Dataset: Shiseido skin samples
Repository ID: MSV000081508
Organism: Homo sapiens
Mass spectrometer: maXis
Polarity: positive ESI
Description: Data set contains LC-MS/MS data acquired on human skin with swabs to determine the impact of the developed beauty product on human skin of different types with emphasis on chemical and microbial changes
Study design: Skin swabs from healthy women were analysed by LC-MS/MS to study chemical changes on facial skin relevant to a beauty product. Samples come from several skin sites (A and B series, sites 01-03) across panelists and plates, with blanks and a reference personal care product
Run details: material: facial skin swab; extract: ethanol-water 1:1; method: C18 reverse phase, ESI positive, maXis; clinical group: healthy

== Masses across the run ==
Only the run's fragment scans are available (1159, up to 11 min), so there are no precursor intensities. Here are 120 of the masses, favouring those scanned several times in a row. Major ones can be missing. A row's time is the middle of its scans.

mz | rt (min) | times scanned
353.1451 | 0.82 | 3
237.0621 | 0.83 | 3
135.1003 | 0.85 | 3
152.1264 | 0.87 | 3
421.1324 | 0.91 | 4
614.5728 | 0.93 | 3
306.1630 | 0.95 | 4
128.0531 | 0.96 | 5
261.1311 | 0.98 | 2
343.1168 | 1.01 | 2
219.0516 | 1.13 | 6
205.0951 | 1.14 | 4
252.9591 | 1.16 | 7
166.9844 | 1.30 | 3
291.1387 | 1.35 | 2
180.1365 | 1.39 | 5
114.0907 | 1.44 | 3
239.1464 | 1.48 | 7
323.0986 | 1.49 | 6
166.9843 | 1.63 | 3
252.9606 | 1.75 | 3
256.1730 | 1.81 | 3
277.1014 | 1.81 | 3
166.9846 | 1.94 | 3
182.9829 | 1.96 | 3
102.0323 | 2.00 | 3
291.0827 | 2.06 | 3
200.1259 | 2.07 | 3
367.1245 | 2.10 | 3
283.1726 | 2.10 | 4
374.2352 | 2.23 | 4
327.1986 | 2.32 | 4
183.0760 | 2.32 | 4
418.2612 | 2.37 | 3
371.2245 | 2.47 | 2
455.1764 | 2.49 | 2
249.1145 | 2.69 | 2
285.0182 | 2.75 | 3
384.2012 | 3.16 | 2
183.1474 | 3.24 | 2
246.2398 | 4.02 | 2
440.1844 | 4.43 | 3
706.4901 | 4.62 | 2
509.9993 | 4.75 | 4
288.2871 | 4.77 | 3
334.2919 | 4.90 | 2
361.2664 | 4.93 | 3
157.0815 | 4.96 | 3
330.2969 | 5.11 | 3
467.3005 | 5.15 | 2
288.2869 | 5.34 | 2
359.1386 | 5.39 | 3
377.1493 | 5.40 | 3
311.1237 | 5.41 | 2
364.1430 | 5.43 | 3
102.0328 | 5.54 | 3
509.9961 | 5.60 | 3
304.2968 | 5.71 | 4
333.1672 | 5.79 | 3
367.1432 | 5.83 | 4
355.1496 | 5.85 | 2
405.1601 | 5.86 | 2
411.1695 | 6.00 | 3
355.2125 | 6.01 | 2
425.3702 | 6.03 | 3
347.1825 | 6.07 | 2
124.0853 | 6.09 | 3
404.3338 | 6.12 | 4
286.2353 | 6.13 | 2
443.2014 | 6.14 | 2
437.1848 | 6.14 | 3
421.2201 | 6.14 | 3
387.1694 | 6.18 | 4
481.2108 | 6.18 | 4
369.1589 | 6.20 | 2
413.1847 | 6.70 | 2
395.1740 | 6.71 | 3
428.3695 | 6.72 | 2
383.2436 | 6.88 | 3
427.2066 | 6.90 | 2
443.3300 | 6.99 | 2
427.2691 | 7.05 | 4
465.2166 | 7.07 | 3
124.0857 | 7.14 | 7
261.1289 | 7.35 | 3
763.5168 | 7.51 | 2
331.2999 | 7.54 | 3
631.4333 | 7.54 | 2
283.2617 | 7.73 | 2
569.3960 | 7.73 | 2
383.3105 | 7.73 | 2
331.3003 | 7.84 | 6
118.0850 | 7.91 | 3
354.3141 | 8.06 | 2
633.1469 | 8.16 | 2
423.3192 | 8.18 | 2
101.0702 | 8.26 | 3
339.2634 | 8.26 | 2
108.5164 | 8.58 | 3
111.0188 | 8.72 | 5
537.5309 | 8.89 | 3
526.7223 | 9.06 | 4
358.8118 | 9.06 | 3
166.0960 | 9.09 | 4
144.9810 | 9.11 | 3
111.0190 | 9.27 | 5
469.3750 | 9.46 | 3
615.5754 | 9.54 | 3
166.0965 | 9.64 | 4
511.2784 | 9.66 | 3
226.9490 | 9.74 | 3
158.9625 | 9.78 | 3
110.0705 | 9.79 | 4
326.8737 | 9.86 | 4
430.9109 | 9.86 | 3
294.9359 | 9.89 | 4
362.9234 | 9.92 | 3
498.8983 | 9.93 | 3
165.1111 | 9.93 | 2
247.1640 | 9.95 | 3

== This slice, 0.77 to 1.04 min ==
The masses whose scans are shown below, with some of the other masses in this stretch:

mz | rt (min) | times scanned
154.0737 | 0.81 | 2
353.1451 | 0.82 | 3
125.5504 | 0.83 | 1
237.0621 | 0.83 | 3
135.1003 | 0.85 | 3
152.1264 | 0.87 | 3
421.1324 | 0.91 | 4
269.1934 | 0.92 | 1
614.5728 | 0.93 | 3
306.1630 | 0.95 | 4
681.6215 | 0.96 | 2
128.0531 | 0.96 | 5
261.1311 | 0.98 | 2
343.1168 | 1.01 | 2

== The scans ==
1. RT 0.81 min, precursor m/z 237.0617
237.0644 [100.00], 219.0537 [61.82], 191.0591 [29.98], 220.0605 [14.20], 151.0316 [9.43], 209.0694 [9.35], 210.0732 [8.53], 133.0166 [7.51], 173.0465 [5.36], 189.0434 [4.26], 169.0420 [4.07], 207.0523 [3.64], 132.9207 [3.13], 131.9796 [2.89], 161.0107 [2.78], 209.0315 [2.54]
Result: Reads as metal adduct ion. This scan alone may not settle the call. (p = 0.85)

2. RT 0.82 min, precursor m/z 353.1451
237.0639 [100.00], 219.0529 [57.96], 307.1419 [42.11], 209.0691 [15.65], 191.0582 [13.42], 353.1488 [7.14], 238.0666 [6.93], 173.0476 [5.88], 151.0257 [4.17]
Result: Tentative formulas, best first: C15H21N4O6+ 0.17. Precursor loses CH2O2 to 307.1419.

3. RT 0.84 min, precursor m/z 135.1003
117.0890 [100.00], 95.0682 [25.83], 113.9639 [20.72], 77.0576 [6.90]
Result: Ion formula C6H15O3+; adduct and structure open. This scan alone may not settle the call.

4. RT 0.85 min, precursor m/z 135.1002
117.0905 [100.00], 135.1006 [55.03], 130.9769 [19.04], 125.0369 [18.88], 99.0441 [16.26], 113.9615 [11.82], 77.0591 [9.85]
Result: C6H15O3+; most likely C6H14O3 as [M+H]+. No structure assigned. This scan alone may not settle the call. (p = 0.75).
Peak assignments:
135.1006 C6H15O3+ precursor
117.0905 C6H13O2+ loss of H2O
77.0591 C3H9O2+ loss of C3H6O

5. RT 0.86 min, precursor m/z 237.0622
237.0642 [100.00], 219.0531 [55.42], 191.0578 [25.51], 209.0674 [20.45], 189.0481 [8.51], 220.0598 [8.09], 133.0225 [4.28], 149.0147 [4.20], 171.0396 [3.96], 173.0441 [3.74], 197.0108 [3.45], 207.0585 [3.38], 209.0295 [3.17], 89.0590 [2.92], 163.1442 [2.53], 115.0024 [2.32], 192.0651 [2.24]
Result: Reads as metal adduct ion. (p = 0.87)

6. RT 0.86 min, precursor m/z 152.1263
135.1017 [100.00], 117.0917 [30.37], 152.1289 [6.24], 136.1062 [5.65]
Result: Elutes with scan 4, and together they fit one molecule, C6H14O3, as [M+H]+ there and [M+NH4]+ here. That would make the ion C6H18NO3+.
Peak assignments:
152.1289 C6H18NO3+ precursor
135.1017 C6H15O3+ loss of NH3
117.0917 C6H13O2+ loss of H2O + NH3
Possible structures for C6H14O3 [M+NH4]+ (probability):
1,1'-oxydi-2-propanol, CC(O)COCC(C)O (0.11)
2-(2-Ethoxyethoxy)ethanol, CCOCCOCCO (0.09)
something else (0.80)

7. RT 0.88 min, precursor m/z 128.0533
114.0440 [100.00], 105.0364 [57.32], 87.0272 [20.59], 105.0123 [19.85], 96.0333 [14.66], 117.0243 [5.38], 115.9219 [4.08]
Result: Ion formula probably C6H10NS+. This scan alone may not settle the call. Some main peaks are unassigned, so the spectrum may be mixed.

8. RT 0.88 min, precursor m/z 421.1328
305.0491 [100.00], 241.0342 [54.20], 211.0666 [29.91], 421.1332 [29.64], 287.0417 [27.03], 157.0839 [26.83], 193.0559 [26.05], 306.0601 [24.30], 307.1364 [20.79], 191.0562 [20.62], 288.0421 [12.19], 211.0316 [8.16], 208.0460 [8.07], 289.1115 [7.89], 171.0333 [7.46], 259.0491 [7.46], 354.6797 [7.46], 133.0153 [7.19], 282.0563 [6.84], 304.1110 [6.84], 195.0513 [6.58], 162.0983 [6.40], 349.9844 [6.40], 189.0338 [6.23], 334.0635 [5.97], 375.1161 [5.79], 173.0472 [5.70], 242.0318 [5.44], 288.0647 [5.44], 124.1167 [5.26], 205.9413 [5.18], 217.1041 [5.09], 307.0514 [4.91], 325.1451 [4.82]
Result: Tentative formulas, best first: C22H21N4O3S+ 0.09.

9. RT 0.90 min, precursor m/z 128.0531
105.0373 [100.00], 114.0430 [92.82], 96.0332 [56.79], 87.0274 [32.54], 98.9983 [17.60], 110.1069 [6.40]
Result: Ion formula C6H10NS+; adduct and structure open. This scan alone may not settle the call. Some main peaks are unassigned, so the spectrum may be mixed.

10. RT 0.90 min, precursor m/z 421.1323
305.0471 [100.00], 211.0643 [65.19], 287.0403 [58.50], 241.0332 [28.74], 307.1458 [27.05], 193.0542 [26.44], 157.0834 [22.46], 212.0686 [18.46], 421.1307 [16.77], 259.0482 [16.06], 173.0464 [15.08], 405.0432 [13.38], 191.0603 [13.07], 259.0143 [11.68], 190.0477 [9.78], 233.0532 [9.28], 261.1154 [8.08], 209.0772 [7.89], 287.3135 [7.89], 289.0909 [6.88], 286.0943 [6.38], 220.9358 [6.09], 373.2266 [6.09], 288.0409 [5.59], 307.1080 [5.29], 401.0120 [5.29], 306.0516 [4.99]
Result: Tentative formulas, best first: C22H21N4O3S+ 0.08.

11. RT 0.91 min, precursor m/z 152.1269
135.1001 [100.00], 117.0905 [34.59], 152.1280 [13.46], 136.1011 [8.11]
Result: Appears at about the same time as scan 4, and the two masses fit one molecule, C6H14O3, as [M+H]+ there and [M+NH4]+ here. So this ion is probably C6H18NO3+.
Peak assignments:
152.1280 C6H18NO3+ precursor
135.1001 C6H15O3+ loss of NH3
117.0905 C6H13O2+ loss of H2O + NH3
Possible structures for C6H14O3 [M+NH4]+ (probability):
1,1'-oxydi-2-propanol, CC(O)COCC(C)O (0.17)
poly(propylene glycol) macromolecule, CC(O)COC(C)CO (0.12)
3-(3-hydroxypropoxy)propan-1-ol, OCCCOCCCO (0.07)
something else (0.64)

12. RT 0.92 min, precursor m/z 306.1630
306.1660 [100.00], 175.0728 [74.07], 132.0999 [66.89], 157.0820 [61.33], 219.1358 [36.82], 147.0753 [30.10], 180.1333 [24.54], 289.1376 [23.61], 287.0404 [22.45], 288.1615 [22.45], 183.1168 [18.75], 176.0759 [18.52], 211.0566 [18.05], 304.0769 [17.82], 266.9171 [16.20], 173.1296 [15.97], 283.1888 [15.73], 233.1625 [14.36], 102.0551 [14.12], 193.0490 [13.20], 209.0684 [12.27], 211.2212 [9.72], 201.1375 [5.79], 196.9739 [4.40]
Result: Ion formula probably C12H24N3O6+. This scan alone may not settle the call.

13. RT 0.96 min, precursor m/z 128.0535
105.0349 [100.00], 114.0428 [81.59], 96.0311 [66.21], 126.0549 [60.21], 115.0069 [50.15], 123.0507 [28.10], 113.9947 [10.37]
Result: Ion formula probably C6H10NS+. This scan alone may not settle the call. Some main peaks are unassigned, so the spectrum may be mixed.

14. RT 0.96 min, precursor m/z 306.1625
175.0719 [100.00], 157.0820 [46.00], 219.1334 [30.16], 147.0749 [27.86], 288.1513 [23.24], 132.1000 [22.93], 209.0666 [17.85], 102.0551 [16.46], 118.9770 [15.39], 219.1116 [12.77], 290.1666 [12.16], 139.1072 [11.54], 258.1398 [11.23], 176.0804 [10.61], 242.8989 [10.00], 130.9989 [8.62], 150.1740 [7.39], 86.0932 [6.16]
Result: C12H24N3O6+; most likely C12H23N3O6 as [M+H]+. No structure assigned. This scan alone may not settle the call. (p = 0.73).
Peak assignments:
219.1334 C9H19N2O4+ loss of C3H5NO2
176.0804 C9H10N3O+
175.0719 C6H11N2O4+
147.0749 C5H11N2O3+
130.9989 C4H3O5+
102.0551 C4H8NO2+
Possible structures for C12H23N3O6 [M+H]+ (probability):
Ser-Ser-Leu, CC(C)CC(NC(=O)C(CO)NC(=O)C(N)CO)C(=O)O (0.11)
Ser-Ser-Ile, CCC(C)C(NC(=O)C(CO)NC(=O)C(N)CO)C(=O)O (0.09)
something else (0.80)

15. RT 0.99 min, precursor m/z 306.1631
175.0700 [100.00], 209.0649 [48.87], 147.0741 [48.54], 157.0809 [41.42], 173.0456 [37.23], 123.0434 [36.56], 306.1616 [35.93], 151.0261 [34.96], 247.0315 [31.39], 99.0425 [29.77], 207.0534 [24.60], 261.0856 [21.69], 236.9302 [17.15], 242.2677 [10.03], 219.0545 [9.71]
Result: Ion formula probably C12H24N3O6+. This scan alone may not settle the call. (p = 0.54).
Peak assignments:
175.0700 C6H11N2O4+
173.0456 C7H9O5+
123.0434 C7H7O2+
Possible structures for C12H23N3O6 [M+H]+ (probability):
Ser-Ser-Leu, CC(C)CC(NC(=O)C(CO)NC(=O)C(N)CO)C(=O)O (0.07)
Ser-Ser-Ile, CCC(C)C(NC(=O)C(CO)NC(=O)C(N)CO)C(=O)O (0.06)
something else (0.87)

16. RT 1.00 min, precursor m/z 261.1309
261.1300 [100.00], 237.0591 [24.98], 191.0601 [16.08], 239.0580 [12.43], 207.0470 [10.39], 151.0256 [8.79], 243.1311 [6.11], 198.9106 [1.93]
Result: Ion formula probably C10H22NaO6+. Another ion of the same compound would help confirm this.

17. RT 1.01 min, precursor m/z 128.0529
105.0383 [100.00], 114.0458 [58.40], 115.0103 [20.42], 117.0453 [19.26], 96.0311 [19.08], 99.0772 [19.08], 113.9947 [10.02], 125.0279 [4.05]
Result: Ion formula probably C6H10NS+. This scan alone may not settle the call. Some main peaks are unassigned, so the spectrum may be mixed.

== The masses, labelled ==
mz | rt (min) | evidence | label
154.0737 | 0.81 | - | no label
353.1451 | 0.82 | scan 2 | no label
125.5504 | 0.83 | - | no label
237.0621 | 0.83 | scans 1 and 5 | probably a metal adduct ion
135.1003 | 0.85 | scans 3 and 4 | probably C6H14O3 [M+H]+
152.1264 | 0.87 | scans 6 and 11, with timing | probably [M+NH4]+ of the molecule that gives 135.1003 (C6H14O3)
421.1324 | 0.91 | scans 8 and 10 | no label
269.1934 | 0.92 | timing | probably [2M+H]+ of the molecule that gives 135.1003 (C6H14O3)
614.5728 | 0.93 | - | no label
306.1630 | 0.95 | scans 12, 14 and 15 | probably C12H23N3O6 [M+H]+
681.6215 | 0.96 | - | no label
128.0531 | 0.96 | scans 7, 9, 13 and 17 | tentatively C6H10NS+ (the spectrum may be mixed)
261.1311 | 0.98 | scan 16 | tentatively C10H22NaO6+
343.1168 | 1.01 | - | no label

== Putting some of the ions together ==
- At 0.85 min, 3 masses probably come from one molecule, C6H14O3: 135.1003 [M+H]+, 152.1264 [M+NH4]+ and 269.1934 [2M+H]+.